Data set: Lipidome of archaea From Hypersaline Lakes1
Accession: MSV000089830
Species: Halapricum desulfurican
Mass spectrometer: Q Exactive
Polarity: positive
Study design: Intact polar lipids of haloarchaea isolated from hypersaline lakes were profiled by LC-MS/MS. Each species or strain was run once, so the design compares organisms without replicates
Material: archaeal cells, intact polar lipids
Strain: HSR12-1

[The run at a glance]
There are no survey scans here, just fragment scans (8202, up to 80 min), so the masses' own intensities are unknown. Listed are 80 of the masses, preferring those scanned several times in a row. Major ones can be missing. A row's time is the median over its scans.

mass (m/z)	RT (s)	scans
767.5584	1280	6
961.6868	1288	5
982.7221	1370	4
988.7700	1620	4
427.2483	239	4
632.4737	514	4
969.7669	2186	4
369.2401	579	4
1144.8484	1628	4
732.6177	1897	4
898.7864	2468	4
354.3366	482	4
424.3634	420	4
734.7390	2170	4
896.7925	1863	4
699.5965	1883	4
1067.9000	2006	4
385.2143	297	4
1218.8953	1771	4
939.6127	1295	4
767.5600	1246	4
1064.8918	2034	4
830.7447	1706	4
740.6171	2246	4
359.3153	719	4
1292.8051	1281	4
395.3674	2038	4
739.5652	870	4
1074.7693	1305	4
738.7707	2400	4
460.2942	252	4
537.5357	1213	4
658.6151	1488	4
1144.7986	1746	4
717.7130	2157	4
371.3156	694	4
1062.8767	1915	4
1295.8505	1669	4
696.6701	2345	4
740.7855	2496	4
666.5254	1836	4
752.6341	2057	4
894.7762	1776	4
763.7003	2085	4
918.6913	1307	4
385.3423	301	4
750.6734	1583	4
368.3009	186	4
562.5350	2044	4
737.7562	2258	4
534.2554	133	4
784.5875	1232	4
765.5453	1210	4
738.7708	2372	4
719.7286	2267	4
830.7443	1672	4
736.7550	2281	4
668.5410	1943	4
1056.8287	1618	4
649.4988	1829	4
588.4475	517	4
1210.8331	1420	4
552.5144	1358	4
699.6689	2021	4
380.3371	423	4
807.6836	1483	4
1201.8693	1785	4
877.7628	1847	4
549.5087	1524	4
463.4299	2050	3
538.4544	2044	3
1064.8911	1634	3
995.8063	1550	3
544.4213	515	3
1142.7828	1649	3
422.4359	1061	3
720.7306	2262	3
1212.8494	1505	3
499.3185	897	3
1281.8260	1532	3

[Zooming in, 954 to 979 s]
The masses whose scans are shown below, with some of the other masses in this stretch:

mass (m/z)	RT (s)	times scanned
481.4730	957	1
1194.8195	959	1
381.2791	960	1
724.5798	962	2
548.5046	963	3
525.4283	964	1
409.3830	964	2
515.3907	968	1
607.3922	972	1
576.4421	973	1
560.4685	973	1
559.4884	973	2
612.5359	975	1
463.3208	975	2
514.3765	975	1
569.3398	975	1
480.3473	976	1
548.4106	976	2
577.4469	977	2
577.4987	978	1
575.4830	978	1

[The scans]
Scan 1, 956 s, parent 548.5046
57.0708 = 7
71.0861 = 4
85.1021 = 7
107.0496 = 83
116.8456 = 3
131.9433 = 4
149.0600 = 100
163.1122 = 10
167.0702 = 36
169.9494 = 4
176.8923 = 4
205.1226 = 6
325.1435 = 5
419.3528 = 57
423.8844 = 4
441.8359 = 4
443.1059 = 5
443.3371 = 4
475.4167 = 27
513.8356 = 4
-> [M+NH4]+ of C35H62O3; probably Irganox 1076, CCCCCCCCCCCCCCCCCCOC(=O)CCc1cc(C(C)(C)C)c(O)c(C(C)(C)C)c1 or a near isomer. Class: Fatty Acyls.
Peak assignments: 57.0708 C4H9+; 71.0861 C5H11+; 85.1021 C6H13+; 107.0496 C7H7O+; 149.0600 C9H9O2+; 163.1122 C11H15O+; 167.0702 C9H11O3+; 205.1226 C13H17O2+; 419.3528 C27H47O3+; 475.4167 C31H55O3+ (loss of C4H11N)

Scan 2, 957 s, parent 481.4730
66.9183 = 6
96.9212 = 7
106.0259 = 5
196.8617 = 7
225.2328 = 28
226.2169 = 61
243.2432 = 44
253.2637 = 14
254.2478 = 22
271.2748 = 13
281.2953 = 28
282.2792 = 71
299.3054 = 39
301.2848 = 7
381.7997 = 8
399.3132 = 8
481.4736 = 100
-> C30H61N2O2+; most likely C30H60N2O2 as [M+H]+. No structure assigned.

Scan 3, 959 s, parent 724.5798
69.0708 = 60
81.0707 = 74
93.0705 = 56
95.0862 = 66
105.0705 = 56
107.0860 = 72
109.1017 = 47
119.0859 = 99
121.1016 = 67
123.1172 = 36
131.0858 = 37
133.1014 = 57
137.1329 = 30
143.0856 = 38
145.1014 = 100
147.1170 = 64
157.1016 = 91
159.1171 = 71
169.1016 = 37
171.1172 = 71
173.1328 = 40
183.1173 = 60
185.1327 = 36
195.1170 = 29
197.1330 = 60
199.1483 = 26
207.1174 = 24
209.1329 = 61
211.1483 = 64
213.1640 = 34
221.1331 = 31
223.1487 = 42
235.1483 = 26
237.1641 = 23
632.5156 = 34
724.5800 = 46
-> Small ions: 171.1172 C13H15+, 169.1016 C13H13+, 159.1171 C12H15+, 157.1016 C12H13+, 145.1014 C11H13+, 137.1329 C10H17+, 133.1014 C10H13+, 131.0858 C10H11+, 123.1172 C9H15+, 121.1016 C9H13+, 119.0859 C9H11+, 109.1017 C8H13+, 107.0860 C8H11+, 105.0705 C8H9+, 95.0862 C7H11+, 93.0705 C7H9+, 81.0707 C6H9+. Formula: undetermined. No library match.

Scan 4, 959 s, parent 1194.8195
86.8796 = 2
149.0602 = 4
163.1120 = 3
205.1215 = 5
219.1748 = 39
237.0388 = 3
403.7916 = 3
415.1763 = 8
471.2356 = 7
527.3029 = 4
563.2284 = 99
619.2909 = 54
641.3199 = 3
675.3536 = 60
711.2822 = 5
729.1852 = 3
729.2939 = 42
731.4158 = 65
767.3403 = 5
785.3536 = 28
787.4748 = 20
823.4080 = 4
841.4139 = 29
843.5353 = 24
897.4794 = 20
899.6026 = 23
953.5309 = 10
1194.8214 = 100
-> Ion formula probably C73H112NO12+.

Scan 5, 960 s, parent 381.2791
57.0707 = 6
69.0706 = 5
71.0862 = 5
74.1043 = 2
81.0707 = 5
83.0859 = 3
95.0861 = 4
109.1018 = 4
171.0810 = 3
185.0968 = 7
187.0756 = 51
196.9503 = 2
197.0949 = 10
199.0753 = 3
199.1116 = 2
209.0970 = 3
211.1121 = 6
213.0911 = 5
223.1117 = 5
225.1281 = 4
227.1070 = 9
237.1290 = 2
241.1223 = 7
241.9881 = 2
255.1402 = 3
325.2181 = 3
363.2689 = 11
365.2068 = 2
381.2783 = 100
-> Losses from the precursor: H2O to 363.2689. Small ions: 109.1018 C8H13+, 95.0861 C7H11+, 83.0859 C6H11+, 81.0707 C6H9+, 71.0862 C5H11+, 69.0706 C5H9+. Formula: undetermined. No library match.

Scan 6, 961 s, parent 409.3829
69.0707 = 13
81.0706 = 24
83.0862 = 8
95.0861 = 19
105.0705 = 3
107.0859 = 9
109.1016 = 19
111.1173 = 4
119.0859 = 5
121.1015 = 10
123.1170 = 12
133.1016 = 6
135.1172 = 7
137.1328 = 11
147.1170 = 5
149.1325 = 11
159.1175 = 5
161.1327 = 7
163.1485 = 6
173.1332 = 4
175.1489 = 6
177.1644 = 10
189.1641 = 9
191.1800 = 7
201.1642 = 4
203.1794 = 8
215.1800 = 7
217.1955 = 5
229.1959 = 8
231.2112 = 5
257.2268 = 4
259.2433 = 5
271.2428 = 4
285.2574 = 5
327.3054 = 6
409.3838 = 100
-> Ion formula C30H49+; adduct and structure open.
Peak assignments: 69.0707 C5H9+; 81.0706 C6H9+; 83.0862 C6H11+; 95.0861 C7H11+; 105.0705 C8H9+; 107.0859 C8H11+; 109.1016 C8H13+; 111.1173 C8H15+; 119.0859 C9H11+; 121.1015 C9H13+; 123.1170 C9H15+; 133.1016 C10H13+; 135.1172 C10H15+; 137.1328 C10H17+; 147.1170 C11H15+; 149.1325 C11H17+; 159.1175 C12H15+; 161.1327 C12H17+; 163.1485 C12H19+; 173.1332 C13H17+; 175.1489 C13H19+; 177.1644 C13H21+; 189.1641 C14H21+; 191.1800 C14H23+; 201.1642 C15H21+; 215.1800 C16H23+; 217.1955 C16H25+; 229.1959 C17H25+; 231.2112 C17H27+; 257.2268 C19H29+; 259.2433 C19H31+; 271.2428 C20H31+; 327.3054 C24H39+ (loss of C6H10); 409.3838 precursor

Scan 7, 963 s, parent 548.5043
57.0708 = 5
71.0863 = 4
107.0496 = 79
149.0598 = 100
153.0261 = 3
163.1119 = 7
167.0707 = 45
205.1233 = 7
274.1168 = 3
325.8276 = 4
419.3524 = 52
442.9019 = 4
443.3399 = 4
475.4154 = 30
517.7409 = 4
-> [M+NH4]+ of C35H62O3; probably Irganox 1076, CCCCCCCCCCCCCCCCCCOC(=O)CCc1cc(C(C)(C)C)c(O)c(C(C)(C)C)c1 or a near isomer.
Peak assignments: 57.0708 C4H9+; 107.0496 C7H7O+; 149.0598 C9H9O2+; 163.1119 C11H15O+; 167.0707 C9H11O3+; 205.1233 C13H17O2+; 475.4154 C31H55O3+ (loss of C4H11N)

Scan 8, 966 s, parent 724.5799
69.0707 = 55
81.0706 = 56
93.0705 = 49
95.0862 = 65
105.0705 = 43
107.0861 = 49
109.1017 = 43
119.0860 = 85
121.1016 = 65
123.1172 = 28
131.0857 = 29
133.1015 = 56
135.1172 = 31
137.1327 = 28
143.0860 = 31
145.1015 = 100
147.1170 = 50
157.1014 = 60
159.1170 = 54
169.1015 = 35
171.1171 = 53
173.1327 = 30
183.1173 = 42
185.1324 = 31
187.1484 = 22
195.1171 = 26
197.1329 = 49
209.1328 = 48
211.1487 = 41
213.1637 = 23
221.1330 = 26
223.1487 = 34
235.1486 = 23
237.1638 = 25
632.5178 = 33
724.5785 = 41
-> Small ions: 169.1015 C13H13+, 145.1015 C11H13+, 143.0860 C11H11+, 137.1327 C10H17+, 135.1172 C10H15+, 133.1015 C10H13+, 131.0857 C10H11+, 123.1172 C9H15+, 121.1016 C9H13+, 119.0860 C9H11+, 109.1017 C8H13+, 107.0861 C8H11+, 105.0705 C8H9+, 95.0862 C7H11+, 93.0705 C7H9+, 81.0706 C6H9+. Formula: undetermined. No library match.

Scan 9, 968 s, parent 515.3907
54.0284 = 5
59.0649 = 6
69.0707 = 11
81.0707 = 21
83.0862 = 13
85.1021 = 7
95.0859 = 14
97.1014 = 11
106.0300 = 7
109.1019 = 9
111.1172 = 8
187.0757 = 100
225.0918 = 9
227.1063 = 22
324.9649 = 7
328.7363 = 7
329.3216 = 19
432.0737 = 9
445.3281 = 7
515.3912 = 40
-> Small ions: 111.1172 C8H15+, 109.1019 C8H13+, 97.1014 C7H13+, 95.0859 C7H11+, 83.0862 C6H11+, 81.0707 C6H9+. Formula: undetermined. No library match.

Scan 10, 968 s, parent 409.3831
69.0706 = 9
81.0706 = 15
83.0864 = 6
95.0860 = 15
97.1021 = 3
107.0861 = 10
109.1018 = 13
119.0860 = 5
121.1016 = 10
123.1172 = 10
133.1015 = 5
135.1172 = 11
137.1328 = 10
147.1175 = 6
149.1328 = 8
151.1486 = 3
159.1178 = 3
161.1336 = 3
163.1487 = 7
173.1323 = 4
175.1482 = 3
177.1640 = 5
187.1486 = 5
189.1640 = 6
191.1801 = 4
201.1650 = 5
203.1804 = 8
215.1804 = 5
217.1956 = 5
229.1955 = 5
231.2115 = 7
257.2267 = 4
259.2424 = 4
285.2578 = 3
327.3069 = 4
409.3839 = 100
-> Ion formula C30H49+; adduct and structure open.
Peak assignments: 69.0706 C5H9+; 81.0706 C6H9+; 83.0864 C6H11+; 95.0860 C7H11+; 97.1021 C7H13+; 107.0861 C8H11+; 109.1018 C8H13+; 119.0860 C9H11+; 121.1016 C9H13+; 123.1172 C9H15+; 133.1015 C10H13+; 135.1172 C10H15+; 137.1328 C10H17+; 147.1175 C11H15+; 149.1328 C11H17+; 151.1486 C11H19+; 159.1178 C12H15+; 161.1336 C12H17+; 163.1487 C12H19+; 173.1323 C13H17+; 175.1482 C13H19+; 177.1640 C13H21+; 187.1486 C14H19+; 189.1640 C14H21+; 191.1801 C14H23+; 201.1650 C15H21+; 203.1804 C15H23+; 215.1804 C16H23+; 217.1956 C16H25+; 229.1955 C17H25+; 231.2115 C17H27+; 257.2267 C19H29+; 259.2424 C19H31+; 327.3069 C24H39+ (loss of C6H10); 409.3839 precursor

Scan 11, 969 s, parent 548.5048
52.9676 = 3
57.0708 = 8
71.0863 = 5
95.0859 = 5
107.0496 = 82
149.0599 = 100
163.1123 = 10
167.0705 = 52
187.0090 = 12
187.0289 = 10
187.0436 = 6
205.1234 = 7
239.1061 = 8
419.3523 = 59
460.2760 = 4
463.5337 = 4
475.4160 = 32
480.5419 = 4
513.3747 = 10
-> [M+NH4]+ of C35H62O3; probably Irganox 1076, CCCCCCCCCCCCCCCCCCOC(=O)CCc1cc(C(C)(C)C)c(O)c(C(C)(C)C)c1 or a near isomer.
Peak assignments: 57.0708 C4H9+; 71.0863 C5H11+; 95.0859 C7H11+; 107.0496 C7H7O+; 149.0599 C9H9O2+; 163.1123 C11H15O+; 167.0705 C9H11O3+; 205.1234 C13H17O2+; 475.4160 C31H55O3+ (loss of C4H11N)

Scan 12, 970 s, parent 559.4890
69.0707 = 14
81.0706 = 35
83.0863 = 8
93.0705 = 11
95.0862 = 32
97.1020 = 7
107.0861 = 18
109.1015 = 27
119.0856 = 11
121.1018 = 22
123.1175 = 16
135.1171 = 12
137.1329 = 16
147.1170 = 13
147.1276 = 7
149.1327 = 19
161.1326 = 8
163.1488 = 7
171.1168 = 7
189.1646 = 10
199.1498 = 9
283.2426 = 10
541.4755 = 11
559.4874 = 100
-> Candidate ion formulas, none certain: C40H63O+, score 0.77. The first would be C40H62O as [M+H]+. Under C40H63O+: peaks explained: 283.2426 C21H31+, 199.1498 C15H19+, 189.1646 C14H21+, 171.1168 C13H15+, 163.1488 C12H19+, 161.1326 C12H17+, 149.1327 C11H17+, 147.1170 C11H15+, 137.1329 C10H17+, 135.1171 C10H15+, 123.1175 C9H15+, 121.1018 C9H13+, 119.0856 C9H11+, 109.1015 C8H13+, 107.0861 C8H11+, 97.1020 C7H13+, 95.0862 C7H11+, 93.0705 C7H9+, 83.0863 C6H11+, 81.0706 C6H9+, 69.0707 C5H9+. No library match.

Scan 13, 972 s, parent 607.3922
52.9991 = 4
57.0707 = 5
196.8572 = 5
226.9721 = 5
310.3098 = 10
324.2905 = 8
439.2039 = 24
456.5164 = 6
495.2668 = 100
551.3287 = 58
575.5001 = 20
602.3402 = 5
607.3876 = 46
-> Ion formula probably C38H56O4P+.

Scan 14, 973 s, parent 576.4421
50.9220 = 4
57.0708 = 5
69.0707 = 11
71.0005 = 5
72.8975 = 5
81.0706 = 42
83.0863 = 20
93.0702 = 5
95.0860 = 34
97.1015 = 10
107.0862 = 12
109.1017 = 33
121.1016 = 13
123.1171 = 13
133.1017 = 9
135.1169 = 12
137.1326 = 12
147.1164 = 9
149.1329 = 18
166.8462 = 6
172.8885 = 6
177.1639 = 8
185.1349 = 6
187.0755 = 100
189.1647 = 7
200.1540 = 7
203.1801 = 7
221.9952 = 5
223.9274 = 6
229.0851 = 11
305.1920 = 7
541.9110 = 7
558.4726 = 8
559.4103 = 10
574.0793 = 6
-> Small ions: 149.1329 C11H17+, 133.1017 C10H13+, 123.1171 C9H15+, 121.1016 C9H13+, 109.1017 C8H13+, 107.0862 C8H11+, 97.1015 C7H13+, 95.0860 C7H11+, 93.0702 C7H9+, 83.0863 C6H11+, 81.0706 C6H9+. Formula: undetermined. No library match.

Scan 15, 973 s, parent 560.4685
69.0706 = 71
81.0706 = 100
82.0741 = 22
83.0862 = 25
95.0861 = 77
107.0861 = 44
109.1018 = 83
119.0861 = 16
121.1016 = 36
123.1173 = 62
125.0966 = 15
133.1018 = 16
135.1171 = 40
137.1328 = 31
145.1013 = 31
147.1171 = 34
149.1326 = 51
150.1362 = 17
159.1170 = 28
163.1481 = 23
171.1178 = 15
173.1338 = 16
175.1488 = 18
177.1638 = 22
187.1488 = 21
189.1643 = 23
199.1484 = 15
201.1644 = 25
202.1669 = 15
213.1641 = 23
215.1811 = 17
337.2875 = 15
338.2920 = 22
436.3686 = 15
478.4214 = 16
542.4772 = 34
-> Candidate ion formulas, none certain: C35H62NO4+, score 0.76. Under C35H62NO4+: fragment formulas: 215.1811 C16H23+, 213.1641 C16H21+, 201.1644 C15H21+, 199.1484 C15H19+, 189.1643 C14H21+, 187.1488 C14H19+, 177.1638 C13H21+, 175.1488 C13H19+, 173.1338 C13H17+, 171.1178 C13H15+, 163.1481 C12H19+, 159.1170 C12H15+, 149.1326 C11H17+, 147.1171 C11H15+, 145.1013 C11H13+, 137.1328 C10H17+, 135.1171 C10H15+, 133.1018 C10H13+, 125.0966 C8H13O+, 123.1173 C9H15+, 121.1016 C9H13+, 119.0861 C9H11+, 109.1018 C8H13+, 107.0861 C8H11+, 95.0861 C7H11+, 83.0862 C6H11+, 81.0706 C6H9+, 69.0706 C5H9+. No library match.

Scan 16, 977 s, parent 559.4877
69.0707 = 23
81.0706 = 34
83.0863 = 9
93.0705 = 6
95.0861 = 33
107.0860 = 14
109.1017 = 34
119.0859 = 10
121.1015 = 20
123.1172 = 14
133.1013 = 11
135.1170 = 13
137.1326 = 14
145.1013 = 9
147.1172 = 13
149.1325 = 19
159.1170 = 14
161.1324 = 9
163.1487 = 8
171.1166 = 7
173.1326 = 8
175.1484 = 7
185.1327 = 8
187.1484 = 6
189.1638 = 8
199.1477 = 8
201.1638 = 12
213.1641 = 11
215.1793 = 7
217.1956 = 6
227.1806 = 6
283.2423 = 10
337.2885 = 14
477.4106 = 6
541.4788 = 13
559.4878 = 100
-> Ion formula probably C40H63O+. This ion alone may not settle the call.
Peak assignments: 69.0707 C5H9+; 81.0706 C6H9+; 83.0863 C6H11+; 93.0705 C7H9+; 95.0861 C7H11+; 107.0860 C8H11+; 109.1017 C8H13+; 119.0859 C9H11+; 121.1015 C9H13+; 123.1172 C9H15+; 133.1013 C10H13+; 135.1170 C10H15+; 137.1326 C10H17+; 145.1013 C11H13+; 147.1172 C11H15+; 149.1325 C11H17+; 159.1170 C12H15+; 161.1324 C12H17+; 163.1487 C12H19+; 173.1326 C13H17+; 175.1484 C13H19+; 185.1327 C14H17+; 187.1484 C14H19+; 189.1638 C14H21+; 201.1638 C15H21+; 213.1641 C16H21+; 217.1956 C16H25+; 227.1806 C17H23+; 477.4106 C34H53O+ (loss of C6H10); 541.4788 C40H61+ (loss of H2O); 559.4878 precursor

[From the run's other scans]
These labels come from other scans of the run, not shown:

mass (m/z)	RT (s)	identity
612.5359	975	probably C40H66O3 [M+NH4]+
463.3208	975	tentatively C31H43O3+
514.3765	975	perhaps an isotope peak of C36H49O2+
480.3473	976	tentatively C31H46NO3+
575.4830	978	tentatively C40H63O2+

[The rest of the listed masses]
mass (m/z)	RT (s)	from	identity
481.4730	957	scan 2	probably C30H60N2O2 [M+H]+
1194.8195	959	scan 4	tentatively C73H112NO12+
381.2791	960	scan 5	not assigned
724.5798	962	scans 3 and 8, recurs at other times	not assigned (perhaps background, or a peak's tail)
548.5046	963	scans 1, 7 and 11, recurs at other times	likely Irganox 1076 or an isomer, C35H62O3 [M+NH4]+, usually a lab contaminant (perhaps background, or a peak's tail)
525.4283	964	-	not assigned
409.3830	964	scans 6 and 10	C30H49+
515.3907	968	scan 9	not assigned
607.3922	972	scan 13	tentatively C38H56O4P+
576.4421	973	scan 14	not assigned
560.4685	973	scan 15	not assigned
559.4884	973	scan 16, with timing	probably [M+H-2H2O]+ of the molecule that gives 612.5359 (C40H66O3)
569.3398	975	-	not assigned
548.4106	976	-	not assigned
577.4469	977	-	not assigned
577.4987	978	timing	probably [M+H-H2O]+ of the molecule that gives 612.5359 (C40H66O3)

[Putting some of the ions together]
- At 975 s, 3 masses probably come from one molecule, C40H66O3: 612.5359 [M+NH4]+, 577.4987 [M+H-H2O]+ and 559.4884 [M+H-2H2O]+.